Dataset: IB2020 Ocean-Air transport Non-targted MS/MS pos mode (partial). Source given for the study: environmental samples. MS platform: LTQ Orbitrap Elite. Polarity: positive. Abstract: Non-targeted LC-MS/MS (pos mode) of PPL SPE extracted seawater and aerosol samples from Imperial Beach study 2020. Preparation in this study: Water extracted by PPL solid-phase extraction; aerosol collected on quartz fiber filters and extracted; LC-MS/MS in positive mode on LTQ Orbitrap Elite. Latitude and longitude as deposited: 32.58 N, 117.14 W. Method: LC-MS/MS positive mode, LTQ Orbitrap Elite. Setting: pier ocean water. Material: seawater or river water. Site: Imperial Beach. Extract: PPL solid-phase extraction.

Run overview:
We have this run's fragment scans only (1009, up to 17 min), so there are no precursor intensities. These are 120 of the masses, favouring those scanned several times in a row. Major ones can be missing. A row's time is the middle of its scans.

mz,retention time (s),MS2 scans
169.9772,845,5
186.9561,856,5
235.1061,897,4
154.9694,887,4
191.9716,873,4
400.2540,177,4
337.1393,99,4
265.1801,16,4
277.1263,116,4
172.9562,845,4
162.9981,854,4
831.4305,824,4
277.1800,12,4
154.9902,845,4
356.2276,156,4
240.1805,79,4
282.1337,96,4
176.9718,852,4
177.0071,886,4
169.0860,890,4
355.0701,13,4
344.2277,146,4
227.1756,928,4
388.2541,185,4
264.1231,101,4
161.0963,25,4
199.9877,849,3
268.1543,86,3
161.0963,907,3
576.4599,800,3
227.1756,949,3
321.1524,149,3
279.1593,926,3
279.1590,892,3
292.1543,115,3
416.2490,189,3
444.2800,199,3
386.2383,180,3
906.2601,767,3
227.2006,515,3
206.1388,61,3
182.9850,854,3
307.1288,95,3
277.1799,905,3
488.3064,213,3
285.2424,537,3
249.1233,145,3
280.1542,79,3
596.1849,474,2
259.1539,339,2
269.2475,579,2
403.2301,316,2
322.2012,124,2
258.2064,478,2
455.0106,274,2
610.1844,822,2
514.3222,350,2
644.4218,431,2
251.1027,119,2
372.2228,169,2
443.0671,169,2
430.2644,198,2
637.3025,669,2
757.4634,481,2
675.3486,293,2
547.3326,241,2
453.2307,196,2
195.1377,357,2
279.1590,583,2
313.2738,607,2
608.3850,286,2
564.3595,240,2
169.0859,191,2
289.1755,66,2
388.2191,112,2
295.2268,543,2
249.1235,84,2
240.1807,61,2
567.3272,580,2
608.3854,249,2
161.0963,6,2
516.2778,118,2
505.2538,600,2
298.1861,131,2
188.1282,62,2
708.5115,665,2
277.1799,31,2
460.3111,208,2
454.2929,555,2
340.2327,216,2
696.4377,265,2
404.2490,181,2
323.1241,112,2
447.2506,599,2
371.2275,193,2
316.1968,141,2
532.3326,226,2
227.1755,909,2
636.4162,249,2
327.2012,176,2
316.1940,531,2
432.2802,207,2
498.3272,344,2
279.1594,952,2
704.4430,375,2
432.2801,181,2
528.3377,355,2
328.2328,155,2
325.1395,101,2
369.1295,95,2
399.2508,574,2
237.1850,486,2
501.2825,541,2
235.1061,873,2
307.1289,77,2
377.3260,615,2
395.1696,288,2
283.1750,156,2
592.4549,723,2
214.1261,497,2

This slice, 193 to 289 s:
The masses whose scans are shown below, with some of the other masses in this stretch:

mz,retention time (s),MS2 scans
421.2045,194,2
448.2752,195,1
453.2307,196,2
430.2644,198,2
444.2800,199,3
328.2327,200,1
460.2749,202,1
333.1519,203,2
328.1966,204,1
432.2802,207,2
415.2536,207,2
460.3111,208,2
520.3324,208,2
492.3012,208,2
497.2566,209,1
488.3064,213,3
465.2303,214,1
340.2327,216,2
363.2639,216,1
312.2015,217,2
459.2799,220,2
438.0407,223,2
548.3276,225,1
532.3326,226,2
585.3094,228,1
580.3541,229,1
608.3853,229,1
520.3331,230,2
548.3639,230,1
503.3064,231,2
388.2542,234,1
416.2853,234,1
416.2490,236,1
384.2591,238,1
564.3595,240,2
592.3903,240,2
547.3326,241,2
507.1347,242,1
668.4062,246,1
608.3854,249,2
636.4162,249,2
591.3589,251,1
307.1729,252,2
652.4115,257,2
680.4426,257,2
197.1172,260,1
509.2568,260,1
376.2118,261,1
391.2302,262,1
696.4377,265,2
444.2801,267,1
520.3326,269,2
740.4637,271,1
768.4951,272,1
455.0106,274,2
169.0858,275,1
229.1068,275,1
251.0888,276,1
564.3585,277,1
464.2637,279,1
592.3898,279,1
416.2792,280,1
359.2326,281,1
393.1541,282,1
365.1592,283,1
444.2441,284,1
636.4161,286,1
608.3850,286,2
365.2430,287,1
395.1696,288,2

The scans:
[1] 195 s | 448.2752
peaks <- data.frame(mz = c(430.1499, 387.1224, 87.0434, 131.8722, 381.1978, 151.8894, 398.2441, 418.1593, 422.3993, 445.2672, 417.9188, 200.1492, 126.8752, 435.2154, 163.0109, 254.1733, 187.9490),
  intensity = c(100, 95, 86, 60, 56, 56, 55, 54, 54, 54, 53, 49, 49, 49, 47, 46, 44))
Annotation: Ion formula probably C18H42NO11+. Another ion of the same compound would help confirm this.

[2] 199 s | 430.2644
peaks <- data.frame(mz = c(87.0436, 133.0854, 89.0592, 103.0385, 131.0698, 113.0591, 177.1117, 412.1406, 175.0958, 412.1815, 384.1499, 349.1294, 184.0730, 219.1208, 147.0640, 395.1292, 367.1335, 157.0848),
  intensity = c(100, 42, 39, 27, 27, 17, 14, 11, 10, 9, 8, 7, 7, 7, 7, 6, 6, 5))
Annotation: C18H40NO10+; most likely C18H36O10 as [M+NH4]+. No structure assigned.
Chance of each structure for C18H36O10 [M+NH4]+: 0.11 CCOC(=O)COCCOCCOCCOCCOCCOCCOCCO; 0.06 COC(=O)CCOCCOCCOCCOCCOCCOCCOCCO; 0.83 not listed
Peaks: 87.0436 C4H7O2+; 89.0592 C4H9O2+; 103.0385 C4H7O3+; 113.0591 C6H9O2+; 131.0698 C6H11O3+; 133.0854 C6H13O3+; 147.0640 C6H11O4+; 157.0848 C8H13O3+; 175.0958 C8H15O4+; 177.1117 C8H17O4+; 219.1208 C10H19O5+

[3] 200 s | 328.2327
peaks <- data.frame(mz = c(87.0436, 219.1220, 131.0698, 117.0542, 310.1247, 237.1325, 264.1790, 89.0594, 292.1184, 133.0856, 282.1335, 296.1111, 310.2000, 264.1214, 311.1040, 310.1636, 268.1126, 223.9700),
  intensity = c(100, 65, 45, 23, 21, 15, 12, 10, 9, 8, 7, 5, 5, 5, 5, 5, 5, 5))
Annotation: Ion formula probably C14H34NO7+. The call may need more than this one scan.
Peaks: 87.0436 C4H7O2+; 89.0594 C4H9O2+; 117.0542 C5H9O3+; 131.0698 C6H11O3+; 133.0856 C6H13O3+; 264.1790 C12H26NO5+

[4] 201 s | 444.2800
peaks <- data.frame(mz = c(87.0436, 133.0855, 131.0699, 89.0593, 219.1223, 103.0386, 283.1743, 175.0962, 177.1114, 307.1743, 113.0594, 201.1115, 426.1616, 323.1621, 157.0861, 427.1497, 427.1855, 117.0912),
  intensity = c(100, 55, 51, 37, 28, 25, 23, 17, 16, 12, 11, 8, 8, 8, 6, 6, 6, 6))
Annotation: C19H42NO10+; most likely C19H38O10 as [M+NH4]+. No structure assigned.
Peaks: 87.0436 C4H7O2+; 89.0593 C4H9O2+; 103.0386 C4H7O3+; 113.0594 C6H9O2+; 117.0912 C6H13O2+; 131.0699 C6H11O3+; 133.0855 C6H13O3+; 157.0861 C8H13O3+; 175.0962 C8H15O4+; 177.1114 C8H17O4+; 201.1115 C10H17O4+; 219.1223 C10H19O5+; 283.1743 C12H27O7+

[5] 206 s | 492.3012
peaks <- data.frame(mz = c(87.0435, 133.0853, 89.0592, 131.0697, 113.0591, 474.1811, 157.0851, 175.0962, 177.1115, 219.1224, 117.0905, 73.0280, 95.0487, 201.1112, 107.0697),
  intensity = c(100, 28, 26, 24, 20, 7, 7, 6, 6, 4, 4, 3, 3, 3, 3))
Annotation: Tentatively OCCOCCOCCOCCOCCOOCCOCCOCCOCCOCCO or a related isomer (C20H42O12, [M+NH4]+). Likely class: Organooxygen compounds.
Chance of each structure for C20H42O12 [M+NH4]+: 0.20 OCCOCCOCCOCCOCCOOCCOCCOCCOCCOCCO; 0.80 not listed
Peaks: 87.0435 C4H7O2+; 89.0592 C4H9O2+; 113.0591 C6H9O2+; 117.0905 C6H13O2+; 131.0697 C6H11O3+; 133.0853 C6H13O3+; 157.0851 C8H13O3+; 175.0962 C8H15O4+; 177.1115 C8H17O4+; 219.1224 C10H19O5+

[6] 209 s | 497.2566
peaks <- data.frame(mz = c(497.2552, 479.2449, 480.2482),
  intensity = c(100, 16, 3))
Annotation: Elutes with scan 5, and the two masses fit one molecule, C20H42O12, as [M+NH4]+ there and [M+Na]+ here. Tentatively OCCOCCOCCOCCOCCOOCCOCCOCCOCCOCCO or a related isomer (C20H42O12, [M+Na]+). Likely class: Organooxygen compounds. Another ion of the same compound would help confirm this.
Peaks: 479.2449 C20H40NaO11+; 497.2552 C20H42NaO12+ (precursor)

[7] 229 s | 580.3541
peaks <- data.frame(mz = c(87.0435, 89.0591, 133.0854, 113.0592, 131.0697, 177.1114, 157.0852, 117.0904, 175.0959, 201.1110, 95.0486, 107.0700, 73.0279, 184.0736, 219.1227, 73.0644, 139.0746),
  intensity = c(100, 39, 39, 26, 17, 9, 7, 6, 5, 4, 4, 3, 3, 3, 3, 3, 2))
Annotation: Ion formula probably C24H54NO14+. Likely class: Organooxygen compounds.
Chance of each structure for C24H50O14 [M+NH4]+: 0.20 OCCOCCOCCOCCOCCOCCOCCOCCOCCOCCOCCOCCOO; 0.04 OCCOCCOCCOCCOCCOCCOOCCOCCOCCOCCOCCOCCO; 0.76 not listed
Peaks: 87.0435 C4H7O2+; 89.0591 C4H9O2+; 113.0592 C6H9O2+; 117.0904 C6H13O2+; 131.0697 C6H11O3+; 133.0854 C6H13O3+; 157.0852 C8H13O3+; 175.0959 C8H15O4+; 177.1114 C8H17O4+

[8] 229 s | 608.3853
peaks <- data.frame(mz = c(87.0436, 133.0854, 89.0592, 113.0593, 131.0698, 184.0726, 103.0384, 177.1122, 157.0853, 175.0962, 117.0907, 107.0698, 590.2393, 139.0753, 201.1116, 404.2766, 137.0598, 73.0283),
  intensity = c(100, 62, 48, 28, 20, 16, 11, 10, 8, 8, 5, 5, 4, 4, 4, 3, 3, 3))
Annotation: Likely HO-PEG13-OH, OCCOCCOCCOCCOCCOCCOCCOCCOCCOCCOCCOCCOCCO (C26H54O14, [M+NH4]+). Likely class: Organooxygen compounds.
Chance of each structure for C26H54O14 [M+NH4]+: 0.77 HO-PEG13-OH, OCCOCCOCCOCCOCCOCCOCCOCCOCCOCCOCCOCCOCCO; 0.23 not listed
Peaks: 87.0436 C4H7O2+; 89.0592 C4H9O2+ (*CCOCCO); 103.0384 C4H7O3+; 107.0698 C4H11O3+ (*OCCOCCO); 113.0593 C6H9O2+; 117.0907 C6H13O2+; 131.0698 C6H11O3+; 133.0854 C6H13O3+ (*CCOCCOCCO); 157.0853 C8H13O3+; 175.0962 C8H15O4+; 177.1122 C8H17O4+ (*CCOCCOCCOCCO)

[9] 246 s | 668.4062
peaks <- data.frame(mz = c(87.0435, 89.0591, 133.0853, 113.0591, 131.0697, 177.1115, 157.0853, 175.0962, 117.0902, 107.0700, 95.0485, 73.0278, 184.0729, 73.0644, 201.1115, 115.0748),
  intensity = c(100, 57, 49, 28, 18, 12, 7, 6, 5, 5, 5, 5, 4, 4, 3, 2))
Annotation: Ion formula probably C28H62NO16+. Another ion of the same compound would help confirm this.
Peaks: 73.0278 C3H5O2+; 87.0435 C4H7O2+; 89.0591 C4H9O2+; 95.0485 C6H7O+; 107.0700 C4H11O3+; 113.0591 C6H9O2+; 117.0902 C6H13O2+; 131.0697 C6H11O3+; 133.0853 C6H13O3+; 157.0853 C8H13O3+; 175.0962 C8H15O4+; 177.1115 C8H17O4+

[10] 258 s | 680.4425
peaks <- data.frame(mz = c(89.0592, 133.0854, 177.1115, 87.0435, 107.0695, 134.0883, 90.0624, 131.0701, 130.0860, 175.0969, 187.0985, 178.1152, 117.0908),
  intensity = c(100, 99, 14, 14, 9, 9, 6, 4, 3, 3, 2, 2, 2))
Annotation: C30H66NO15+; most likely C30H62O15 as [M+NH4]+. No structure assigned. Likely class: Organooxygen compounds.
Chance of each structure for C30H62O15 [M+NH4]+: 0.43 CCOCCOCCOCCOCCOCCOCCOCCOCCOCCOCCOCCOCCOCCOCCO; 0.17 OCCOCCOCCOCCOCCOCCOCCCCOCCOCCOCCOCCOCCOCCOCCO; 0.40 not listed
Peaks: 87.0435 C4H7O2+; 89.0592 C4H9O2+; 107.0695 C4H11O3+; 133.0854 C6H13O3+; 177.1115 C8H17O4+

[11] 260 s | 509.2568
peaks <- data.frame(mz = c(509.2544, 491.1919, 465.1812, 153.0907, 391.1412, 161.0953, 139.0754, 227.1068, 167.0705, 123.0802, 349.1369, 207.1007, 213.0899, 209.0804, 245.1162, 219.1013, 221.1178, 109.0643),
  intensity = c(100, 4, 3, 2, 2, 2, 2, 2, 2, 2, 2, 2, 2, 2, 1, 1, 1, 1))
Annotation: Ion formula probably C21H42NaO12+. Another ion of the same compound would help confirm this.
Peaks: 109.0643 C7H9O+; 123.0802 C8H11O+; 139.0754 C8H11O2+; 153.0907 C9H13O2+; 161.0953 C11H13O+; 167.0705 C9H11O3+; 207.1007 C12H15O3+; 209.0804 C11H13O4+; 213.0899 C14H13O2+; 219.1013 C13H15O3+; 245.1162 C15H17O3+; 509.2544 C21H42NaO12+ (precursor)

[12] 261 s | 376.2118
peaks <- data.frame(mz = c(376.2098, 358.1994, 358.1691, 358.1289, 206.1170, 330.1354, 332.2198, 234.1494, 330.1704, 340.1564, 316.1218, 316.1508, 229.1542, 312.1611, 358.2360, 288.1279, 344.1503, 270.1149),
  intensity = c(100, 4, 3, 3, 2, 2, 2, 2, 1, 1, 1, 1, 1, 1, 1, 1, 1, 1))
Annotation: Likely metal adduct ion.

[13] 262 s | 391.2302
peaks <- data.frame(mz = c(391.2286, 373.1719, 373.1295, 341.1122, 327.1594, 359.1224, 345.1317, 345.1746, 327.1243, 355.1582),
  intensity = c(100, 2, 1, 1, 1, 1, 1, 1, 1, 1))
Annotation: Ion formula probably C17H36NaO8+. Another ion of the same compound would help confirm this.

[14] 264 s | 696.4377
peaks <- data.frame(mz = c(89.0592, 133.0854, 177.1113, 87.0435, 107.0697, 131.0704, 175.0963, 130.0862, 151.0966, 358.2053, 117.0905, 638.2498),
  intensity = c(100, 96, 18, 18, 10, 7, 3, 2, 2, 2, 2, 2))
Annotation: Likely HO-PEG15-OH, OCCOCCOCCOCCOCCOCCOCCOCCOCCOCCOCCOCCOCCOCCOCCO (C30H62O16, [M+NH4]+). Likely class: Organooxygen compounds.
Chance of each structure for C30H62O16 [M+NH4]+: 0.89 HO-PEG15-OH, OCCOCCOCCOCCOCCOCCOCCOCCOCCOCCOCCOCCOCCOCCOCCO; 0.11 not listed
Peaks: 87.0435 C4H7O2+; 89.0592 C4H9O2+ (*CCOCCO); 107.0697 C4H11O3+ (*OCCOCCO); 131.0704 C6H11O3+; 133.0854 C6H13O3+ (*CCOCCOCCO); 177.1113 C8H17O4+ (*CCOCCOCCOCCO)

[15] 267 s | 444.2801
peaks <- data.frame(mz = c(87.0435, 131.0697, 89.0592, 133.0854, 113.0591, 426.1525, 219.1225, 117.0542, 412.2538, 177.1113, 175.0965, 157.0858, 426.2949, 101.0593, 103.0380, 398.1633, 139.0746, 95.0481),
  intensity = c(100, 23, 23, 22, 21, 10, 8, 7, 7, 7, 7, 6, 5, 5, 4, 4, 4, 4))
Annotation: C19H42NO10+; most likely C19H38O10 as [M+NH4]+. No structure assigned. Likely class: Organooxygen compounds.
Peaks: 87.0435 C4H7O2+; 89.0592 C4H9O2+; 95.0481 C6H7O+; 101.0593 C5H9O2+; 103.0380 C4H7O3+; 113.0591 C6H9O2+; 117.0542 C5H9O3+; 131.0697 C6H11O3+; 133.0854 C6H13O3+; 139.0746 C8H11O2+; 157.0858 C8H13O3+; 175.0965 C8H15O4+; 177.1113 C8H17O4+; 219.1225 C10H19O5+

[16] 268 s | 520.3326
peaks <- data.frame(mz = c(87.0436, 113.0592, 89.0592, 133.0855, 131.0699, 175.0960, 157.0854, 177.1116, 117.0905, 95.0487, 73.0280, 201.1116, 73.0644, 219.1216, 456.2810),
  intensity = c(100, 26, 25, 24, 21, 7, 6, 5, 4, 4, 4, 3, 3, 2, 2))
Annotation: Likely undecaethylene glycol, OCCOCCOCCOCCOCCOCCOCCOCCOCCOCCOCCO (C22H46O12, [M+NH4]+). Likely class: Organooxygen compounds.
Chance of each structure for C22H46O12 [M+NH4]+: 0.71 undecaethylene glycol, OCCOCCOCCOCCOCCOCCOCCOCCOCCOCCOCCO; 0.29 not listed
Peaks: 87.0436 C4H7O2+; 89.0592 C4H9O2+ (*CCOCCO); 113.0592 C6H9O2+; 117.0905 C6H13O2+; 131.0699 C6H11O3+; 133.0855 C6H13O3+ (*CCOCCOCCO); 157.0854 C8H13O3+; 175.0960 C8H15O4+; 177.1116 C8H17O4+ (*CCOCCOCCOCCO)

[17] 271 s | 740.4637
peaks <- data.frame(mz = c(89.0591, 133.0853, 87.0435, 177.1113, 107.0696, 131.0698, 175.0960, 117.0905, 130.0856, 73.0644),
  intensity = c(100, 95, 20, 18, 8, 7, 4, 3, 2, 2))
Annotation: Likely HO-PEG16-OH, OCCOCCOCCOCCOCCOCCOCCOCCOCCOCCOCCOCCOCCOCCOCCOCCO (C32H66O17, [M+NH4]+). Likely class: Organooxygen compounds.
Chance of each structure for C32H66O17 [M+NH4]+: 0.84 HO-PEG16-OH, OCCOCCOCCOCCOCCOCCOCCOCCOCCOCCOCCOCCOCCOCCOCCOCCO; 0.16 not listed
Peaks: 87.0435 C4H7O2+; 89.0591 C4H9O2+ (*CCOCCO); 107.0696 C4H11O3+ (*OCCOCCO); 131.0698 C6H11O3+; 133.0853 C6H13O3+ (*CCOCCOCCO); 177.1113 C8H17O4+ (*CCOCCOCCOCCO)

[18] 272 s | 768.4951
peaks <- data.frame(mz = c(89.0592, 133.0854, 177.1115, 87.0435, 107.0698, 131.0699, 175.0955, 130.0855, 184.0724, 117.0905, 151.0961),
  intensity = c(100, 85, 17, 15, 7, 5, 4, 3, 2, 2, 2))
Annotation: C34H74NO17+; most likely C34H70O17 as [M+NH4]+. No structure assigned. Likely class: Organooxygen compounds.
Chance of each structure for C34H70O17 [M+NH4]+: 0.07 CCC(CO)(COCCOCCOCCOCCOCCOCCOCCO)COCCOCCOCCOCCOCCOCCOCCO (in silico); 0.04 CCC(COCCOCCOCCOCCO)(COCCOCCOCCOCCOCCO)COCCOCCOCCOCCOCCO (in silico); 0.89 not listed
Peaks: 87.0435 C4H7O2+; 89.0592 C4H9O2+; 107.0698 C4H11O3+; 131.0699 C6H11O3+; 133.0854 C6H13O3+; 177.1115 C8H17O4+

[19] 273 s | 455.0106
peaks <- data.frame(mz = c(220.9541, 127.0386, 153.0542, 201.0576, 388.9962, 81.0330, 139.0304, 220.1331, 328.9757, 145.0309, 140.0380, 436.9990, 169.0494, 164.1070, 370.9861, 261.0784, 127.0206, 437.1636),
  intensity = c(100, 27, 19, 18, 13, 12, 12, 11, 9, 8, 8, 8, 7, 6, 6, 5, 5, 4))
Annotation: Low-mass fragments fit 153.0542 C8H9O3+, 127.0386 C6H7O3+, 81.0330 C5H5O+. No formula scored well. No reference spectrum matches.

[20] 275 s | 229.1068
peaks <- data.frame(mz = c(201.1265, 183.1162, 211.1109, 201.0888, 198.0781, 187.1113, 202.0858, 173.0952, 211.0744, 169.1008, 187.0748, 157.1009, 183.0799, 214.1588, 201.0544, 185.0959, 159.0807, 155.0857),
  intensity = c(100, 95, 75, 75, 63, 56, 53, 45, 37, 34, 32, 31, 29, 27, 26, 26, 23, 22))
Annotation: No formula scored well. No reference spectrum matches.

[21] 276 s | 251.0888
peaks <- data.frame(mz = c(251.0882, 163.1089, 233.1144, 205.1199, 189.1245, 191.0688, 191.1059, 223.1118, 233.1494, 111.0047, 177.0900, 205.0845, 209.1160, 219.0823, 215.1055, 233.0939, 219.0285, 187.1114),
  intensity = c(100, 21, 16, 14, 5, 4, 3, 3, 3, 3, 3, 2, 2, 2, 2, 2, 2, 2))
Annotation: Ion formula probably C11H16NaO5+. Another ion of the same compound would help confirm this.

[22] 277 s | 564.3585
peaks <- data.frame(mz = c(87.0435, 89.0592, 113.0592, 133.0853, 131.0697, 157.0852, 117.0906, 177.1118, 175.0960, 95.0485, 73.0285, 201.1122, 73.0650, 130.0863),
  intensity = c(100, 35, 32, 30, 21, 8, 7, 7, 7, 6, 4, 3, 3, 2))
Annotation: Likely dodecaethylene glycol, OCCOCCOCCOCCOCCOCCOCCOCCOCCOCCOCCOCCO (C24H50O13, [M+NH4]+). Likely class: Organooxygen compounds.
Chance of each structure for C24H50O13 [M+NH4]+: 0.86 dodecaethylene glycol, OCCOCCOCCOCCOCCOCCOCCOCCOCCOCCOCCOCCO; 0.14 not listed
Peaks: 73.0285 C3H5O2+; 87.0435 C4H7O2+; 89.0592 C4H9O2+ (*CCOCCO); 95.0485 C6H7O+; 113.0592 C6H9O2+; 117.0906 C6H13O2+; 131.0697 C6H11O3+; 133.0853 C6H13O3+ (*CCOCCOCCO); 157.0852 C8H13O3+; 175.0960 C8H15O4+; 177.1118 C8H17O4+ (*CCOCCOCCOCCO)

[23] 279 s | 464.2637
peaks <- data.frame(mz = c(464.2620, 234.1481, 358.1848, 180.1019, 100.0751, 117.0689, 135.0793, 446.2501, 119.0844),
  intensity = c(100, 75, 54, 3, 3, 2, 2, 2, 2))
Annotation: Ion formula probably C25H38NO7+.
Peaks: 234.1481 C14H20NO2+; 358.1848 C17H28NO7+; 464.2620 C25H38NO7+ (precursor)

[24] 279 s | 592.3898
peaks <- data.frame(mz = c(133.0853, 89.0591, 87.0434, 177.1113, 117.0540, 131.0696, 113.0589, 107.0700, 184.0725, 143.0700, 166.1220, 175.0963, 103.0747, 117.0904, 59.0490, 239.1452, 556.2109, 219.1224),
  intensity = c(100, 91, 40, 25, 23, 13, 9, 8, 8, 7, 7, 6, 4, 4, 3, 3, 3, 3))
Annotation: Tentatively OCCOCCOCCOCCOCCOCCCCOCCOCCOCCOCCOCCOCCO or a related isomer (C26H54O13, [M+NH4]+). Likely class: Organooxygen compounds.
Peaks: 87.0434 C4H7O2+; 89.0591 C4H9O2+; 103.0747 C5H11O2+; 107.0700 C4H11O3+; 113.0589 C6H9O2+; 117.0540 C5H9O3+; 117.0904 C6H13O2+; 131.0696 C6H11O3+; 133.0853 C6H13O3+; 143.0700 C7H11O3+; 166.1220 C10H16NO+; 175.0963 C8H15O4+; 177.1113 C8H17O4+

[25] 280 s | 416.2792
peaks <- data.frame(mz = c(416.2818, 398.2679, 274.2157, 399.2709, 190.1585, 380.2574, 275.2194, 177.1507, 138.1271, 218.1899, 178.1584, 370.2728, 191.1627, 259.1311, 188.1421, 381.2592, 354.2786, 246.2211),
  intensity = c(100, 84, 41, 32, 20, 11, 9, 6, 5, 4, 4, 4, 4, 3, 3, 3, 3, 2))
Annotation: Precursor loses H2O to 398.2679, 2 H2O to 380.2574. Low-mass fragments fit 138.1271 C9H16N+. No formula scored well. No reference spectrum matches.

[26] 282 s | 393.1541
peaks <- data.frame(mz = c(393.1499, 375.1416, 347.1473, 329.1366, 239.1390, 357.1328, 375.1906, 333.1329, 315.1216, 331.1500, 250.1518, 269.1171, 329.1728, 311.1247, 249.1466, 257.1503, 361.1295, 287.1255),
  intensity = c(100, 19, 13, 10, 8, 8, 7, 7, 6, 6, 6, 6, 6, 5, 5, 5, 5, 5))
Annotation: Precursor loses H2O to 375.1416, CH2O2 to 347.1473, CH2O2 + H2O to 329.1366. No formula scored well. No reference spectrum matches.

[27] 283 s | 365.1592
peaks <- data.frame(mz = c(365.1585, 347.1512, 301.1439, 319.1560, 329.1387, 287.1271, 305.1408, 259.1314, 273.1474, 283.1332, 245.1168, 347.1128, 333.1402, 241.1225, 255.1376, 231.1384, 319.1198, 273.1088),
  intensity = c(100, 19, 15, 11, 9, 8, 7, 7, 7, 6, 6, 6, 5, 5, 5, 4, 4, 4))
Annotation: The ion is C19H25O7+. This scan alone may not settle the call.

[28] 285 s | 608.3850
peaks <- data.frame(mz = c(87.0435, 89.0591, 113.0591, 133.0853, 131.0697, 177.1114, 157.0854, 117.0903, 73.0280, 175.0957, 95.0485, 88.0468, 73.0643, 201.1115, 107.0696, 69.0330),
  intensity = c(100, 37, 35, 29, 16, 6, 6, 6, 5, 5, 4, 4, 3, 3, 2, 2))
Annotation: Likely HO-PEG13-OH, OCCOCCOCCOCCOCCOCCOCCOCCOCCOCCOCCOCCOCCO (C26H54O14, [M+NH4]+). Likely class: Organooxygen compounds.
Chance of each structure for C26H54O14 [M+NH4]+: 0.79 HO-PEG13-OH, OCCOCCOCCOCCOCCOCCOCCOCCOCCOCCOCCOCCOCCO; 0.21 not listed
Peaks: 73.0280 C3H5O2+; 87.0435 C4H7O2+; 89.0591 C4H9O2+ (*CCOCCO); 95.0485 C6H7O+; 113.0591 C6H9O2+; 117.0903 C6H13O2+; 131.0697 C6H11O3+; 133.0853 C6H13O3+ (*CCOCCOCCO); 157.0854 C8H13O3+; 175.0957 C8H15O4+; 177.1114 C8H17O4+ (*CCOCCOCCOCCO)

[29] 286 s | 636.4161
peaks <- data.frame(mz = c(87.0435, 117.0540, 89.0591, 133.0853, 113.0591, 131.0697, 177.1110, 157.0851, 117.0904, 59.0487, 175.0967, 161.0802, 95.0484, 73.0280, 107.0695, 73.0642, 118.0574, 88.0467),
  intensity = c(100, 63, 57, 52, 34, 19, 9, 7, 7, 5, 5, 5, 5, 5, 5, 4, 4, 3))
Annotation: Ion formula probably C28H62NO14+. The call may need more than this one scan.
Chance of each structure for C28H58O14 [M+NH4]+: 0.26 COCCOCCOCCOCCOCCOCCOCCOCCOCCOCCOCCOCCOCCOC; 0.74 not listed
Peaks: 59.0487 C3H7O+; 73.0280 C3H5O2+; 73.0642 C4H9O+; 87.0435 C4H7O2+; 89.0591 C4H9O2+; 95.0484 C6H7O+; 107.0695 C4H11O3+; 113.0591 C6H9O2+; 117.0540 C5H9O3+; 117.0904 C6H13O2+; 131.0697 C6H11O3+; 133.0853 C6H13O3+; 157.0851 C8H13O3+; 161.0802 C7H13O4+; 175.0967 C8H15O4+; 177.1110 C8H17O4+

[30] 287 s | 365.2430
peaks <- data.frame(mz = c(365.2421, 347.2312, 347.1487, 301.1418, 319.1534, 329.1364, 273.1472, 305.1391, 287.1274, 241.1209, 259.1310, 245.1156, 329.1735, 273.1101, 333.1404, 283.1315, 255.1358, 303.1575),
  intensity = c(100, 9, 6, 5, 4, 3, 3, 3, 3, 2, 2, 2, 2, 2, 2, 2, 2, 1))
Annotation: Likely calcium adduct ion: CaC14H37N4O4+.

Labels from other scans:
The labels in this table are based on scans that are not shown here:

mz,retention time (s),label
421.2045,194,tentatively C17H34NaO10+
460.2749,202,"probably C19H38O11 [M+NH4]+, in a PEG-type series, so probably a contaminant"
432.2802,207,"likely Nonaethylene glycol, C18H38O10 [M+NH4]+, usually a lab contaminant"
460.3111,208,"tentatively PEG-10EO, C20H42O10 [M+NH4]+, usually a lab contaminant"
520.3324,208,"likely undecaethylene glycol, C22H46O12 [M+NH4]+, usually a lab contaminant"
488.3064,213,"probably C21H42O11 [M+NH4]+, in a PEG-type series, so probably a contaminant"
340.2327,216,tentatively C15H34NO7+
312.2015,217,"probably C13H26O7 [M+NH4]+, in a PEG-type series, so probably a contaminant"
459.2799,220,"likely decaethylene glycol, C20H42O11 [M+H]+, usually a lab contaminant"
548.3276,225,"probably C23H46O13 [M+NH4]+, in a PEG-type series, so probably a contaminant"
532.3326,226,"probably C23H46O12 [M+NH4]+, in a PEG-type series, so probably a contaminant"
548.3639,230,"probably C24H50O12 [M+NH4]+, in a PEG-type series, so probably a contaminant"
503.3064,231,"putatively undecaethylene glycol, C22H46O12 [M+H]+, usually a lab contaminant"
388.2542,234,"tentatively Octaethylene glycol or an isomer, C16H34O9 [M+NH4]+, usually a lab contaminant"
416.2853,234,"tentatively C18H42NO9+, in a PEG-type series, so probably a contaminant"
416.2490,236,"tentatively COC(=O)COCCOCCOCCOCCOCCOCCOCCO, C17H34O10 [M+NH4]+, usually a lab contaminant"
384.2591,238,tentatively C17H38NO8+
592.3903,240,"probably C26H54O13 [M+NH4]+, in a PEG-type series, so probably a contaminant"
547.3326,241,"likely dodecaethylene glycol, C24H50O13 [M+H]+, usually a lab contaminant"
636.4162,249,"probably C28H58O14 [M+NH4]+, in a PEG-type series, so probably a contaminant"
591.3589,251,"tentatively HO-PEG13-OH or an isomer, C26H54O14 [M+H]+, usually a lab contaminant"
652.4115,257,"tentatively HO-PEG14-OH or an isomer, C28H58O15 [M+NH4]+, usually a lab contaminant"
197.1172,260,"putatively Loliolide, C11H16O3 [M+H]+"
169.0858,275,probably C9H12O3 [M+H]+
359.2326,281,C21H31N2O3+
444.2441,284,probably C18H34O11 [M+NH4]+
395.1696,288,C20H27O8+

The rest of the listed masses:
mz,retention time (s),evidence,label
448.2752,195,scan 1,"tentatively C18H42NO11+, in a PEG-type series, so probably a contaminant"
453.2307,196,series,"likely an ethoxylated polymer, in a series 44.026 Da apart in neutral mass"
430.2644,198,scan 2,probably C18H36O10 [M+NH4]+
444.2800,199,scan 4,"probably C19H38O10 [M+NH4]+, in a PEG-type series, so probably a contaminant"
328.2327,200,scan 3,tentatively C14H34NO7+
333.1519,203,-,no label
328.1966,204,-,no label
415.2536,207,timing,"probably [M+H]+ of the molecule that gives 432.2802 (likely Nonaethylene glycol), usually a lab contaminant"
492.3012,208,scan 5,"tentatively OCCOCCOCCOCCOCCOOCCOCCOCCOCCOCCO or an isomer, C20H42O12 [M+NH4]+, usually a lab contaminant"
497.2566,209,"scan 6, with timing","probably [M+Na]+ of the molecule that gives 492.3012 (tentatively OCCOCCOCCOCCOCCOOCCOCCOCCOCCOCCO or an isomer), usually a lab contaminant"
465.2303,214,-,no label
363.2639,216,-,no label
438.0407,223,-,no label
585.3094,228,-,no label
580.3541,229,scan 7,tentatively C24H54NO14+
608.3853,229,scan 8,"likely HO-PEG13-OH, C26H54O14 [M+NH4]+, usually a lab contaminant"
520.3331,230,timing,"probably [M+NH4]+ of the molecule that gives 503.3064 (putatively undecaethylene glycol), usually a lab contaminant"
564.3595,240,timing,"probably [M+NH4]+ of the molecule that gives 547.3326 (likely dodecaethylene glycol), usually a lab contaminant"
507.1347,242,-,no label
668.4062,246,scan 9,tentatively C28H62NO16+
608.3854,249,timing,"probably [M+NH4]+ of the molecule that gives 591.3589 (tentatively HO-PEG13-OH or an isomer), usually a lab contaminant"
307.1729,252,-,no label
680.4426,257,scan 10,"probably C30H62O15 [M+NH4]+, in a PEG-type series, so probably a contaminant"
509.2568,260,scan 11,tentatively C21H42NaO12+
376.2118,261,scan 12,probably a metal adduct ion
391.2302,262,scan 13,tentatively C17H36NaO8+
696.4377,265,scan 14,"likely HO-PEG15-OH, C30H62O16 [M+NH4]+, usually a lab contaminant"
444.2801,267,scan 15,probably C19H38O10 [M+NH4]+
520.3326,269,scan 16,"likely undecaethylene glycol, C22H46O12 [M+NH4]+, usually a lab contaminant"
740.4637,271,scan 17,"likely HO-PEG16-OH, C32H66O17 [M+NH4]+, usually a lab contaminant"
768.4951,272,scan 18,probably C34H70O17 [M+NH4]+
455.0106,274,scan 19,no label
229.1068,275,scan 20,no label
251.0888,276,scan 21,tentatively C11H16NaO5+
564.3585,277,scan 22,"likely dodecaethylene glycol, C24H50O13 [M+NH4]+, usually a lab contaminant"
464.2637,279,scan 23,tentatively C25H38NO7+
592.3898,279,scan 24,"tentatively OCCOCCOCCOCCOCCOCCCCOCCOCCOCCOCCOCCOCCO or an isomer, C26H54O13 [M+NH4]+, usually a lab contaminant"
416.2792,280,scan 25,no label
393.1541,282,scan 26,no label
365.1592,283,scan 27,probably C19H25O7+
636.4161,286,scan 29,"tentatively C28H62NO14+, in a PEG-type series, so probably a contaminant"
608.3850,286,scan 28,"likely HO-PEG13-OH, C26H54O14 [M+NH4]+, usually a lab contaminant"
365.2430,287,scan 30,probably a calcium adduct ion

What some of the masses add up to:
- At 207 s, 2 masses probably come from one molecule, likely Nonaethylene glycol (C18H38O10), usually a lab contaminant: 432.2802 [M+NH4]+ and 415.2536 [M+H]+.
- At 208 s, 2 masses probably come from one molecule, tentatively OCCOCCOCCOCCOCCOOCCOCCOCCOCCOCCO or an isomer (C20H42O12), usually a lab contaminant: 492.3012 [M+NH4]+ and 497.2566 [M+Na]+.
- At 231 s, 2 masses probably come from one molecule, putatively undecaethylene glycol (C22H46O12), usually a lab contaminant: 503.3064 [M+H]+ and 520.3331 [M+NH4]+.
- At 241 s, 2 masses probably come from one molecule, likely dodecaethylene glycol (C24H50O13), usually a lab contaminant: 547.3326 [M+H]+ and 564.3595 [M+NH4]+.
- At 251 s, 2 masses probably come from one molecule, tentatively HO-PEG13-OH or an isomer (C26H54O14), usually a lab contaminant: 591.3589 [M+H]+ and 608.3854 [M+NH4]+.